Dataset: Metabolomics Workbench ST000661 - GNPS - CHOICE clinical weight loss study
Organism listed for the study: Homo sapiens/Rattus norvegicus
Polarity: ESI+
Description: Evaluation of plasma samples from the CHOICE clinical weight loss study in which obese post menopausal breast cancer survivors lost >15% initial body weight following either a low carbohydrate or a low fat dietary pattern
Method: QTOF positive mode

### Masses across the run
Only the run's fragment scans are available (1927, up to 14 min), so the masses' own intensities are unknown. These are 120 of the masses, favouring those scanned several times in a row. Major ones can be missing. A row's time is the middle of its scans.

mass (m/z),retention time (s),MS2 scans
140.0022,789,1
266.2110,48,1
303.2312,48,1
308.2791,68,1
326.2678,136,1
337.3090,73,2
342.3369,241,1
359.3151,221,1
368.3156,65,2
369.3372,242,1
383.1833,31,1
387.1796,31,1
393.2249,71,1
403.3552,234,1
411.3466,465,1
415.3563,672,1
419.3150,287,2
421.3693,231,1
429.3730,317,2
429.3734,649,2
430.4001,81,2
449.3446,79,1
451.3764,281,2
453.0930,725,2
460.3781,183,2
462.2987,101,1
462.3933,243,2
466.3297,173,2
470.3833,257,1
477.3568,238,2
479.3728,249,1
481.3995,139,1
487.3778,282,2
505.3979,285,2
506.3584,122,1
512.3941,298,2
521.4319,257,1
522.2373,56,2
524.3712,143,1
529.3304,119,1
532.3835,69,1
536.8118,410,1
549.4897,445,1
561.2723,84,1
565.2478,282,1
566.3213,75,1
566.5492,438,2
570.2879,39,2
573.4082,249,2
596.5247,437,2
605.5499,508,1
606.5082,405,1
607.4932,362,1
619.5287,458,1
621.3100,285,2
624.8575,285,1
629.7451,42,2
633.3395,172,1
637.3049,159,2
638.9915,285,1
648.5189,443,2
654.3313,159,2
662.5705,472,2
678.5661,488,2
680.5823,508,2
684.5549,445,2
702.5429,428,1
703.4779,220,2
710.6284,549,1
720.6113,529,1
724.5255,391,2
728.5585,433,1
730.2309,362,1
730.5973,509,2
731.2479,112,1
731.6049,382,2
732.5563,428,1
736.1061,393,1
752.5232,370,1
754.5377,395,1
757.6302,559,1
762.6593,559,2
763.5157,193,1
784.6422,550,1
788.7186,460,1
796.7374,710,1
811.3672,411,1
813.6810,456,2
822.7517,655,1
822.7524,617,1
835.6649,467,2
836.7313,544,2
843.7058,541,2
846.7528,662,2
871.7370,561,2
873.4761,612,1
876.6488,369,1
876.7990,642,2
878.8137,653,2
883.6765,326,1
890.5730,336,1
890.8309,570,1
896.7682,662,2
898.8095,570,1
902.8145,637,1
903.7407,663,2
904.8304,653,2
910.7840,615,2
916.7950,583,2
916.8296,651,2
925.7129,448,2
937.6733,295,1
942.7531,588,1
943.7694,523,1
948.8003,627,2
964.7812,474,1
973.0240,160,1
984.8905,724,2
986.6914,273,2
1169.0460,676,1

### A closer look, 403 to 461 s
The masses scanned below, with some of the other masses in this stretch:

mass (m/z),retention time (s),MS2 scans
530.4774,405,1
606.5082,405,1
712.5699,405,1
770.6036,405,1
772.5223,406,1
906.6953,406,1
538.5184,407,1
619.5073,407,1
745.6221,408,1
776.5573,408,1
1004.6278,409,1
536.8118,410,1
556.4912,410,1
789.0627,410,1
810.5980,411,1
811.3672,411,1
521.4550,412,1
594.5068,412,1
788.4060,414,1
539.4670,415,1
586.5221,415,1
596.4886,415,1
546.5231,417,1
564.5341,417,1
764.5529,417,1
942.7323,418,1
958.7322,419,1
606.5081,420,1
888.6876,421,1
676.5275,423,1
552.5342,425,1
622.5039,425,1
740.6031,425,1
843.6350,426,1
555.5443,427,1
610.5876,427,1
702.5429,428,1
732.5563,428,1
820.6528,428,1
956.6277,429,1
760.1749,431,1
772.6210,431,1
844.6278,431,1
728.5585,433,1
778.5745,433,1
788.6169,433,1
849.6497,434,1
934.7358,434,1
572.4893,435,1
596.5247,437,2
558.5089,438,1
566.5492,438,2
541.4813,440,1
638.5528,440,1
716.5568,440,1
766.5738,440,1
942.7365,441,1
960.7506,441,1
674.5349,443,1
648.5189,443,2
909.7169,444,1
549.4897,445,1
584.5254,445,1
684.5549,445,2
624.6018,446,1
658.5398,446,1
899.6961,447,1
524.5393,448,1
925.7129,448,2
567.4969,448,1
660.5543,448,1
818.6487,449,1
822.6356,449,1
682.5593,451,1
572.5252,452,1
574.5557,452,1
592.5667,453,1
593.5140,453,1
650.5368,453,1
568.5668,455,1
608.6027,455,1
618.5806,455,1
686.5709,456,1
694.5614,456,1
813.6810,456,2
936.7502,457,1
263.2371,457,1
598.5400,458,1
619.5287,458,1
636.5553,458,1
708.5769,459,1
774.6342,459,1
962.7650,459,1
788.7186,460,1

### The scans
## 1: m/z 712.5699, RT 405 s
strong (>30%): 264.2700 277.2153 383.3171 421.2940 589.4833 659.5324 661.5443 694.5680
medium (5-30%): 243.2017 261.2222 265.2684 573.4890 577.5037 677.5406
Lipid: HexCer 18:1;O2/17:1 (C41H77NO8, [M+H]+).
Peaks:
  261.2222 = C18H29O+
  264.2700 = C18H34N+
  277.2153 = C18H29O2+
  383.3171 = C23H43O4+
  577.5037 = C33H69O7+

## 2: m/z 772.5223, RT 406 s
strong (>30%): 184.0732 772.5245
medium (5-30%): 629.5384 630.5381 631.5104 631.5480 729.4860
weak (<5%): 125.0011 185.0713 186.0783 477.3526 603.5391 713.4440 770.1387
Ion formula probably C43H76NNaO7P+. This ion alone may not settle the call.
Peaks:
  729.4860 = C41H71NaO7P+ (C2H5N lost)
  772.5245 = precursor

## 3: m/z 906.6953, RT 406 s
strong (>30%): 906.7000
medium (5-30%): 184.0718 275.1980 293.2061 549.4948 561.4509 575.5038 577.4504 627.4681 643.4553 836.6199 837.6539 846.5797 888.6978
Ion formula probably C53H97NO8P+.

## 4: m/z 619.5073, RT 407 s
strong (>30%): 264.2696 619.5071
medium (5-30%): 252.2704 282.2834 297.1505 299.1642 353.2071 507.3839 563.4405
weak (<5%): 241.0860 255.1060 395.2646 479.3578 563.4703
Ion formula probably C34H71N2O5S+.
Peaks:
  252.2704 = C17H34N+
  255.1060 = C13H19O3S+
  264.2696 = C18H34N+
  507.3839 = C26H55N2O5S+
  563.4703 = C32H67O5S+ (C2H4N2 lost)
  619.5071 = precursor
Structure candidates for C34H67NO5S [M+NH4]+, most likely first:
  N-(hexadecanoyl)-deoxysphing-4-enine-1-sulfonate, CCCCCCCCCCCCCC=CC(O)C(CS(=O)(=O)O)NC(=O)CCCCCCCCCCCCCCC, p=0.16
  other, p=0.84

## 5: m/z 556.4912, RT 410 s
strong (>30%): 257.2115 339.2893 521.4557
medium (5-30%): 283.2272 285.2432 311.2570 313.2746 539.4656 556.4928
DG 12:0_18:1, C33H62O5, [M+NH4]+; diacylglycerol by its class-specific fragments.
Peaks:
  257.2115 = C15H29O3+
  283.2272 = C17H31O3+
  285.2432 = C17H33O3+
  311.2570 = C19H35O3+
  313.2746 = C19H37O3+
  339.2893 = C21H39O3+
  521.4557 = C33H61O4+ (H2O + NH3 lost)
  539.4656 = C33H63O5+ (NH3 lost)
  556.4928 = precursor

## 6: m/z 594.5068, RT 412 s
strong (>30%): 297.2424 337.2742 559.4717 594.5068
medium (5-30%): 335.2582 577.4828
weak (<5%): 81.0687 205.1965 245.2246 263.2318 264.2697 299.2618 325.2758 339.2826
Lipid: DG 15:1_18:2 (C36H64O5, [M+NH4]+).
Peaks:
  205.1965 = C15H25+
  297.2424 = C18H33O3+
  335.2582 = C21H35O3+
  337.2742 = C21H37O3+
  559.4717 = C36H63O4+ (H2O + NH3 lost)
  577.4828 = C36H65O5+ (NH3 lost)
  594.5068 = precursor

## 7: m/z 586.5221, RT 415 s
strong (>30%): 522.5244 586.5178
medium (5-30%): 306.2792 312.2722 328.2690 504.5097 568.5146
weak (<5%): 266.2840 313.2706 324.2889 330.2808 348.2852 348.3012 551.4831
Mass differences fit H2O to 568.5146. Tentative formulas, best first: C35H72NO3S+, score 0.24.

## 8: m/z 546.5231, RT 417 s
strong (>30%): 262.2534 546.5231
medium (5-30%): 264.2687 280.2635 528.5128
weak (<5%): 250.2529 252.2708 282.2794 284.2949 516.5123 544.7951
Composition C36H68NO2+; not identified further. Class: Fatty Acyls.
Peaks:
  250.2529 = C17H32N+
  262.2534 = C18H32N+
  264.2687 = C18H34N+
  280.2635 = C18H34NO+
  282.2794 = C18H36NO+
  528.5128 = C36H66NO+ (H2O lost)
  546.5231 = precursor

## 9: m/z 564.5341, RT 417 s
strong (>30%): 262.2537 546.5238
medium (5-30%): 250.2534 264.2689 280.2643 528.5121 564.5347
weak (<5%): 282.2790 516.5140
Tentatively the lipid Cer 36:2;O2 (C36H69NO3, [M+H]+).
Peaks:
  250.2534 = C17H32N+
  262.2537 = C18H32N+
  264.2689 = C18H34N+
  280.2643 = C18H34NO+
  528.5121 = C36H66NO+ (2 H2O lost)
  546.5238 = C36H68NO2+ (H2O lost)
  564.5347 = precursor

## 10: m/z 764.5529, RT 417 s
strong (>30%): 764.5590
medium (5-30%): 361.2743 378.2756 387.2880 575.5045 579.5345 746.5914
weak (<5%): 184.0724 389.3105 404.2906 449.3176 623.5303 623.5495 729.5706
Ion formula probably C44H79NO7P+. This scan alone may not settle the call.
Peaks:
  361.2743 = C23H37O3+
  378.2756 = C19H41NO4P+
  387.2880 = C25H39O3+
  404.2906 = C25H40O4+•
  449.3176 = C27H46O3P+
  575.5045 = C37H67O4+
  579.5345 = C37H71O4+
  764.5590 = precursor

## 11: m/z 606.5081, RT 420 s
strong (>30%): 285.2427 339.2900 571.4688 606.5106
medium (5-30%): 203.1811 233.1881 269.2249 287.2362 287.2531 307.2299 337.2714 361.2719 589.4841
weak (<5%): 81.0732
diacylglycerol; DG 34:4; C37H64O5; [M+NH4]+.
Peaks:
  285.2427 = C17H33O3+
  287.2362 = C20H31O+
  307.2299 = C22H29N+•
  339.2900 = C21H39O3+
  589.4841 = C37H65O5+ (NH3 lost)
  606.5106 = precursor

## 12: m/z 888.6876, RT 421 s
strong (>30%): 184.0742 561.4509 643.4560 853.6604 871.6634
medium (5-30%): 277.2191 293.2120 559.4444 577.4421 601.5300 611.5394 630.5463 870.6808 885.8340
Mass differences fit NH3 to 871.6634, H2O to 870.6808.

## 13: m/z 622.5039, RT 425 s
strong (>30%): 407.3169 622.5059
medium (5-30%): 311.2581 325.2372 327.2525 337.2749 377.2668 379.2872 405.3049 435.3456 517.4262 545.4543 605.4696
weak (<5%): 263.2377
Level 3: TG 34:3 | C37H64O6 | [M+NH4]+.
Peaks:
  263.2377 = C18H31O+
  311.2581 = C19H35O3+
  325.2372 = C19H33O4+
  327.2525 = C19H35O4+
  337.2749 = C21H37O3+
  407.3169 = C25H43O4+
  435.3456 = C27H47O4+
  517.4262 = C33H57O4+
  545.4543 = C35H61O4+ (C2H7NO2 lost)
  622.5059 = precursor

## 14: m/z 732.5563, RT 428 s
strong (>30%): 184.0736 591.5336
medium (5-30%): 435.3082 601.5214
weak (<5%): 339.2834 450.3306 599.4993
Composition C40H79NO8P+; not identified further. Class: Glycerophospholipids.
Peaks:
  184.0736 = C5H15NO4P+
  591.5336 = C38H71O4+
  601.5214 = C39H69O4+

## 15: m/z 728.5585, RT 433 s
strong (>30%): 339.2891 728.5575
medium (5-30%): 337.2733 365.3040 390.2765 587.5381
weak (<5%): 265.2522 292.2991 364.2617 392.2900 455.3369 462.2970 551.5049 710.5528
Ion C41H79NO7P+, likely [M+H]+ of C41H78NO7P; structure open. Class: Glycerophospholipids.
Peaks:
  337.2733 = C21H37O3+
  339.2891 = C21H39O3+
  365.3040 = C23H41O3+
  390.2765 = C20H41NO4P+
  462.2970 = C23H45NO6P+
  587.5381 = C39H71O3+
  710.5528 = C41H77NO6P+ (H2O lost)
  728.5575 = precursor

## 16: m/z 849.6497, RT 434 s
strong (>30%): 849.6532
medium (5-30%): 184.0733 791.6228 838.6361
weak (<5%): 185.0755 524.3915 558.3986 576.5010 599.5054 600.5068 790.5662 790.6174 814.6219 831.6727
Tentatively the lipid PC O-42:6 (C50H90NO7P, [M+H]+). What was isolated is the M+1 isotope of that ion.

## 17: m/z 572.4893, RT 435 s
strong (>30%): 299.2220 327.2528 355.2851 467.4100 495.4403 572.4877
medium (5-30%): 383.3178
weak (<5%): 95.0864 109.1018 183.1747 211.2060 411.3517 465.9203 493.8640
Ion C33H66NO6+, likely [M+NH4]+ of C33H62O6; structure open. Class: Glycerolipids.
Peaks:
  183.1747 = C12H23O+
  211.2060 = C14H27O+
  299.2220 = C17H31O4+
  327.2528 = C19H35O4+
  355.2851 = C21H39O4+
  383.3178 = C23H43O4+
  467.4100 = C29H55O4+
  495.4403 = C31H59O4+ (C2H7NO2 lost)
  572.4877 = precursor

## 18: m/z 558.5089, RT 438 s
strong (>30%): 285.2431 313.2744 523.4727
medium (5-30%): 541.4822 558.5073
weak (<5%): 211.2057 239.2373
DG 14:0_16:0, C33H64O5, [M+NH4]+; diacylglycerol by its class-specific fragments.
Peaks:
  285.2431 = C17H33O3+
  313.2744 = C19H37O3+
  523.4727 = C33H63O4+ (H2O + NH3 lost)
  541.4822 = C33H65O5+ (NH3 lost)
  558.5073 = precursor

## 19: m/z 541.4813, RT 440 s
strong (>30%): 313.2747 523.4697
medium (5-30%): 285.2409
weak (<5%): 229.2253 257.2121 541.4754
Appears at about the same time as scan 18, and the two masses fit one molecule, C33H64O5, as [M+NH4]+ there and [M+H]+ here. The ion is then C33H65O5+.

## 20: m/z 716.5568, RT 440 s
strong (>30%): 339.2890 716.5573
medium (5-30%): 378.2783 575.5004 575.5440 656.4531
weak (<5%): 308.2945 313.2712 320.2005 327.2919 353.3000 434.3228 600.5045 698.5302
Ion C40H79NO7P+, likely [M+H]+ of C40H78NO7P; structure open. Class: Glycerophospholipids.
Peaks:
  308.2945 = C20H38NO+
  339.2890 = C21H39O3+
  716.5573 = precursor

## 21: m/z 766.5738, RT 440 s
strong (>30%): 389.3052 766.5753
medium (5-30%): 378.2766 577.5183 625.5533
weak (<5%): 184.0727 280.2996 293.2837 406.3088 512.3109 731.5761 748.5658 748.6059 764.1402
Composition C44H81NO7P+; not identified further. Class: Glycerophospholipids.
Peaks:
  378.2766 = C19H41NO4P+
  389.3052 = C25H41O3+
  577.5183 = C37H69O4+
  625.5533 = C42H73O3+
  748.5658 = C44H79NO6P+ (H2O lost)
  766.5753 = precursor

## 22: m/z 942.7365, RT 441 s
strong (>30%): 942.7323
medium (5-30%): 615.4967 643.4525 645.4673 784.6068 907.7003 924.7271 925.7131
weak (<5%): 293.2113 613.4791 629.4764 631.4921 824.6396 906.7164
Mass differences fit NH3 to 925.7131, H2O to 924.7271, H2O + NH3 to 907.7003, 2 H2O to 906.7164.

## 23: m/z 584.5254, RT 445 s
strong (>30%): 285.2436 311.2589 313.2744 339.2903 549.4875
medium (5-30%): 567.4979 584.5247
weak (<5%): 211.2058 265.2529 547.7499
Fragments are those of a diacylglycerol. Mass fits DG 32:1, C35H66O5, as [M+NH4]+.
Peaks:
  285.2436 = C17H33O3+
  311.2589 = C19H35O3+
  313.2744 = C19H37O3+
  339.2903 = C21H39O3+
  549.4875 = C35H65O4+ (H2O + NH3 lost)
  567.4979 = C35H67O5+ (NH3 lost)
  584.5247 = precursor

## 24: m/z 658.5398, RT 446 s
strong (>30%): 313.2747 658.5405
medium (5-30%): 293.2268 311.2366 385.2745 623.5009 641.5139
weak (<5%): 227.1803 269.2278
Fragments are those of a diacylglycerol. Mass fits DG 16:0_22:6, C41H68O5, as [M+NH4]+.
Peaks:
  293.2268 = C22H29+
  311.2366 = C22H31O+
  313.2747 = C19H37O3+
  385.2745 = C25H37O3+
  623.5009 = C41H67O4+ (H2O + NH3 lost)
  641.5139 = C41H69O5+ (NH3 lost)
  658.5405 = precursor

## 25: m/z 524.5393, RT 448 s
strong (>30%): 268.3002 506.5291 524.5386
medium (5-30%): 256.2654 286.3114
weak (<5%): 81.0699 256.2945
Ion C34H70NO2+, likely [M+H]+ of C34H69NO2; structure open.
Peaks:
  268.3002 = C18H38N+
  286.3114 = C18H40NO+
  506.5291 = C34H68NO+ (H2O lost)
  524.5386 = precursor

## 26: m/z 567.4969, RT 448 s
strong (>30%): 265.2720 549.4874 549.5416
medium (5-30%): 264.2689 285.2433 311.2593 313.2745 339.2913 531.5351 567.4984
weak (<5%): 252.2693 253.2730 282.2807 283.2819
Appears at about the same time as scan 23, and together they fit one molecule, C35H66O5, as [M+NH4]+ there and [M+H]+ here. The ion is then C35H67O5+.
Peaks:
  285.2433 = C17H33O3+
  311.2593 = C19H35O3+
  313.2745 = C19H37O3+
  339.2913 = C21H39O3+
  549.4874 = C35H65O4+ (H2O lost)
  567.4984 = precursor

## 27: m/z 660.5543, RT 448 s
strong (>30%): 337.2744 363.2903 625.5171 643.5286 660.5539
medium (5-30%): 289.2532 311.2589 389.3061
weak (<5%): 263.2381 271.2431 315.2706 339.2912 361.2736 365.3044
[M+NH4]+ of DG 18:2_20:3, C41H70O5 (rule-based lipid annotation).
Peaks:
  271.2431 = C20H31+
  289.2532 = C20H33O+
  311.2589 = C19H35O3+
  337.2744 = C21H37O3+
  339.2912 = C21H39O3+
  363.2903 = C23H39O3+
  389.3061 = C25H41O3+
  625.5171 = C41H69O4+ (H2O + NH3 lost)
  643.5286 = C41H71O5+ (NH3 lost)
  660.5539 = precursor

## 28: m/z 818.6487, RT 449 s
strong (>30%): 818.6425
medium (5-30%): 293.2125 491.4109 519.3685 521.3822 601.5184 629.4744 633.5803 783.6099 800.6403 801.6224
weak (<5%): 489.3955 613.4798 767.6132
Mass differences fit NH3 to 801.6224, H2O to 800.6403.

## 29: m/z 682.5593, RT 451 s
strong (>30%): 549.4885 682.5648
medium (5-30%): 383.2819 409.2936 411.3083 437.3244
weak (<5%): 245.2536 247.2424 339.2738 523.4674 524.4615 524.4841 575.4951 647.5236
Ion formula probably C40H76NO7+.
Peaks:
  383.2819 = C22H39O5+
  409.2936 = C24H41O5+
  437.3244 = C26H45O5+
  549.4885 = C35H65O4+
  647.5236 = C40H71O6+ (H2O + NH3 lost)
  682.5648 = precursor

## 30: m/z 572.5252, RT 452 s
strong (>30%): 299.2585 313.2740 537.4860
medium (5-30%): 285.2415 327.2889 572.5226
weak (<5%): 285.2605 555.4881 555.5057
The fragments point to diacylglycerol: DG 15:0_16:0, C34H66O5, [M+NH4]+.
Peaks:
  285.2415 = C17H33O3+
  299.2585 = C18H35O3+
  313.2740 = C19H37O3+
  327.2889 = C20H39O3+
  537.4860 = C34H65O4+ (H2O + NH3 lost)
  572.5226 = precursor

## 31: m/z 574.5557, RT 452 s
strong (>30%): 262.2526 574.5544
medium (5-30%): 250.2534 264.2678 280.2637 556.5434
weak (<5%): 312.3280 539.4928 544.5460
Composition C38H72NO2+; not identified further. Class: Fatty Acyls.
Peaks:
  250.2534 = C17H32N+
  262.2526 = C18H32N+
  264.2678 = C18H34N+
  280.2637 = C18H34NO+
  556.5434 = C38H70NO+ (H2O lost)
  574.5544 = precursor

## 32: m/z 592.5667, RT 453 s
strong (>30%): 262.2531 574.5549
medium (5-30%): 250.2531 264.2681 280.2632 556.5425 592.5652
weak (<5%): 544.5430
Tentatively the lipid Cer 38:2;O2 (C38H73NO3, [M+H]+).
Peaks:
  250.2531 = C17H32N+
  262.2531 = C18H32N+
  264.2681 = C18H34N+
  280.2632 = C18H34NO+
  574.5549 = C38H72NO2+ (H2O lost)
  592.5652 = precursor

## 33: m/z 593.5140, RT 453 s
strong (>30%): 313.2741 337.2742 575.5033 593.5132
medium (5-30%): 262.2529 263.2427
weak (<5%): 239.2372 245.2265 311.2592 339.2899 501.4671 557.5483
Ion C37H69O5+, likely [M+H]+ of C37H68O5; structure open. Class: Glycerolipids.
Peaks:
  245.2265 = C18H29+
  313.2741 = C19H37O3+
  337.2742 = C21H37O3+
  339.2899 = C21H39O3+
  575.5033 = C37H67O4+ (H2O lost)
  593.5132 = precursor

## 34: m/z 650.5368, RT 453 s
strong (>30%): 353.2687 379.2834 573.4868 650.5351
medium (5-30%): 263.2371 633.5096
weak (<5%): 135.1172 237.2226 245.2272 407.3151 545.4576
Ion C39H72NO6+, likely [M+NH4]+ of C39H68O6; structure open. Class: Glycerolipids.
Peaks:
  263.2371 = C18H31O+
  353.2687 = C21H37O4+
  379.2834 = C23H39O4+
  407.3151 = C25H43O4+
  545.4576 = C35H61O4+
  573.4868 = C37H65O4+ (C2H7NO2 lost)
  633.5096 = C39H69O6+ (NH3 lost)

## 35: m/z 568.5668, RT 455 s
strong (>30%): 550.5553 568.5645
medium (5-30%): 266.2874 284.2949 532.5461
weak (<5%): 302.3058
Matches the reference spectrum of Cer 36:0;O2: C36H73NO3, ion [M+H]+. Compound class: ceramide.
Peaks:
  284.2949 = C18H38NO+
  302.3058 = C18H40NO2+
  532.5461 = C36H70NO+ (2 H2O lost)
  550.5553 = C36H72NO2+ (H2O lost)
  568.5645 = precursor

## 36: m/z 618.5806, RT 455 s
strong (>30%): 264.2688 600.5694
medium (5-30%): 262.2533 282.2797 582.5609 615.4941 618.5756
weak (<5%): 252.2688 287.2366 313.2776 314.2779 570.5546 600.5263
[M+H]+ of Cer 18:1;O2/22:2, C40H75NO3 (rule-based lipid annotation).
Peaks:
  262.2533 = C18H32N+
  264.2688 = C18H34N+
  282.2797 = C18H36NO+
  582.5609 = C40H72NO+ (2 H2O lost)
  600.5694 = C40H74NO2+ (H2O lost)
  618.5756 = precursor

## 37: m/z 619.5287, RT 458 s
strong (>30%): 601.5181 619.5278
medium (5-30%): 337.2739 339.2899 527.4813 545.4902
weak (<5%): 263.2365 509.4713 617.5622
Composition C39H71O5+; not identified further. Class: Glycerolipids.
Peaks:
  337.2739 = C21H37O3+
  339.2899 = C21H39O3+
  509.4713 = C36H61O+
  527.4813 = C36H63O2+ (C3H8O3 lost)
  601.5181 = C39H69O4+ (H2O lost)
  619.5278 = precursor

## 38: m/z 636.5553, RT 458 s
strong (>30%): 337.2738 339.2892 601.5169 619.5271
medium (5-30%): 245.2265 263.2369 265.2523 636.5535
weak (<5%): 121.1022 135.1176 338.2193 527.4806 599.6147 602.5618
[M+NH4]+ of DG 18:1_18:2, C39H70O5 (rule-based lipid annotation).
Peaks:
  245.2265 = C18H29+
  263.2369 = C18H31O+
  265.2523 = C18H33O+
  337.2738 = C21H37O3+
  339.2892 = C21H39O3+
  527.4806 = C36H63O2+
  601.5169 = C39H69O4+ (H2O + NH3 lost)
  619.5271 = C39H71O5+ (NH3 lost)
  636.5535 = precursor

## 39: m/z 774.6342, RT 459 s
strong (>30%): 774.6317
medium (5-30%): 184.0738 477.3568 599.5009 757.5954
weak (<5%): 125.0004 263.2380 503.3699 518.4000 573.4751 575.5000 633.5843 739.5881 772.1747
[M+H]+ of PC O-36:1, C44H88NO7P (rule-based lipid annotation).
Peaks:
  184.0738 = C5H15NO4P+
  263.2380 = C18H31O+
  774.6317 = precursor

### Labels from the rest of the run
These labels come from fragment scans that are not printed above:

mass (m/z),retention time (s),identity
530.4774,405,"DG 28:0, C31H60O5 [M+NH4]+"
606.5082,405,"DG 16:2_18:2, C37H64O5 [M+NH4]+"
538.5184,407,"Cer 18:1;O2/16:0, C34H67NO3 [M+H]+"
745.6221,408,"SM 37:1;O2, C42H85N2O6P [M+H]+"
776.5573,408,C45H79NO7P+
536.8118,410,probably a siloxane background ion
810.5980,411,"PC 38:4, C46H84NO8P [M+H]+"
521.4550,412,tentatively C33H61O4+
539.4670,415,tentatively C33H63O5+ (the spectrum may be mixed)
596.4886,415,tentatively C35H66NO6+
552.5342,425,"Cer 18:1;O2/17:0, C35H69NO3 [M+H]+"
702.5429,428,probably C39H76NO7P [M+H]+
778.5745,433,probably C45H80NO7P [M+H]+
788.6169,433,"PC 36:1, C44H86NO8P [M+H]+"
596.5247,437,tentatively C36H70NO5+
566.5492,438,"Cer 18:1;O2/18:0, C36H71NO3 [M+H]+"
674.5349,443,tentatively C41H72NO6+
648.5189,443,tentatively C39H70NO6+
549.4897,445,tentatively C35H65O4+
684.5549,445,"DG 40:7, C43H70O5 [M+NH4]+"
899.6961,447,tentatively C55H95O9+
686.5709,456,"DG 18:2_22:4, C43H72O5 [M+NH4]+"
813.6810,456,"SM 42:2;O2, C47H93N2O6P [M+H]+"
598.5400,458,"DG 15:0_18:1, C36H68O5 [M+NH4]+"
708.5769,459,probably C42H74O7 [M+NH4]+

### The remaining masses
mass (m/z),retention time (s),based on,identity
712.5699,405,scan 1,"HexCer 18:1;O2/17:1, C41H77NO8 [M+H]+"
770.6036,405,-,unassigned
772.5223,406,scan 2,tentatively C43H76NNaO7P+
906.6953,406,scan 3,tentatively C53H97NO8P+
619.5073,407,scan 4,tentatively C34H71N2O5S+
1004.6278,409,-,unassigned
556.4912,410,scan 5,"DG 12:0_18:1, C33H62O5 [M+NH4]+"
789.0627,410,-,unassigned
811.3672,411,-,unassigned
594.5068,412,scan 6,"DG 15:1_18:2, C36H64O5 [M+NH4]+"
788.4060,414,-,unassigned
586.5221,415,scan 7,unassigned
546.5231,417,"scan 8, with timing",probably [M+H-H2O]+ of the molecule that gives 564.5341 (tentatively Cer 36:2;O2)
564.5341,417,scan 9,"tentatively Cer 36:2;O2, C36H69NO3 [M+H]+"
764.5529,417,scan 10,tentatively C44H79NO7P+
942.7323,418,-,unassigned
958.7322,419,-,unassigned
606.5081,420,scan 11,"DG 34:4, C37H64O5 [M+NH4]+"
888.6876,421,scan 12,unassigned
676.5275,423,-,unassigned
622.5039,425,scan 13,"TG 34:3, C37H64O6 [M+NH4]+"
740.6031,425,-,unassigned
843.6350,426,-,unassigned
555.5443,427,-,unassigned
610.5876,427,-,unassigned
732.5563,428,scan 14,C40H79NO8P+
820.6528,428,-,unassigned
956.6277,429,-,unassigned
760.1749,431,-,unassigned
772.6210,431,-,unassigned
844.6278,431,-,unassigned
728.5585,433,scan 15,probably C41H78NO7P [M+H]+
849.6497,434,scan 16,perhaps an isotope peak of C50H91NO7P+
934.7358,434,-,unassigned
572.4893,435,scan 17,probably C33H62O6 [M+NH4]+
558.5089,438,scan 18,"DG 14:0_16:0, C33H64O5 [M+NH4]+"
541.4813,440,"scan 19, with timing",probably [M+H]+ of the molecule that gives 558.5089 (DG 14:0_16:0)
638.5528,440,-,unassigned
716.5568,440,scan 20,probably C40H78NO7P [M+H]+
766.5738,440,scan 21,C44H81NO7P+
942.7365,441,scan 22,unassigned
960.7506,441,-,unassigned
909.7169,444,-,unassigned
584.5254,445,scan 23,"DG 32:1, C35H66O5 [M+NH4]+"
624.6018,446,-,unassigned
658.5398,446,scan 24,"DG 16:0_22:6, C41H68O5 [M+NH4]+"
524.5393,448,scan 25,probably C34H69NO2 [M+H]+
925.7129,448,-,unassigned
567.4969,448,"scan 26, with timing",probably [M+H]+ of the molecule that gives 584.5254 (DG 32:1)
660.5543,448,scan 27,"DG 18:2_20:3, C41H70O5 [M+NH4]+"
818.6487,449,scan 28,unassigned
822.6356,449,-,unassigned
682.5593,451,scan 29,tentatively C40H76NO7+
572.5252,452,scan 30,"DG 15:0_16:0, C34H66O5 [M+NH4]+"
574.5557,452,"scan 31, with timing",probably [M+H-H2O]+ of the molecule that gives 592.5667 (tentatively Cer 38:2;O2)
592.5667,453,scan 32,"tentatively Cer 38:2;O2, C38H73NO3 [M+H]+"
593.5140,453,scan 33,probably C37H68O5 [M+H]+
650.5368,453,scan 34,probably C39H68O6 [M+NH4]+
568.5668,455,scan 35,"putatively Cer 36:0;O2, C36H73NO3 [M+H]+"
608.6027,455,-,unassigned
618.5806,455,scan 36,"Cer 18:1;O2/22:2, C40H75NO3 [M+H]+"
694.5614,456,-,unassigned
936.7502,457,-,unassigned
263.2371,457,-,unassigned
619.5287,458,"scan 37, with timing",probably [M+H]+ of the molecule that gives 636.5553 (DG 18:1_18:2)
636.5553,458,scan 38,"DG 18:1_18:2, C39H70O5 [M+NH4]+"
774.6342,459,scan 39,"PC O-36:1, C44H88NO7P [M+H]+"
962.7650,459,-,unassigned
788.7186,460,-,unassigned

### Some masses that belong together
- At 417 s, 2 masses probably come from one molecule, tentatively Cer 36:2;O2 (C36H69NO3): 564.5341 [M+H]+ and 546.5231 [M+H-H2O]+.
- At 438 s, 2 masses probably come from one molecule, DG 14:0_16:0 (C33H64O5): 558.5089 [M+NH4]+ and 541.4813 [M+H]+.
- At 445 s, 2 masses probably come from one molecule, DG 32:1 (C35H66O5): 584.5254 [M+NH4]+ and 567.4969 [M+H]+.
- At 453 s, 2 masses probably come from one molecule, tentatively Cer 38:2;O2 (C38H73NO3): 592.5667 [M+H]+ and 574.5557 [M+H-H2O]+.
- At 458 s, 2 masses probably come from one molecule, DG 18:1_18:2 (C39H70O5): 636.5553 [M+NH4]+ and 619.5287 [M+H]+.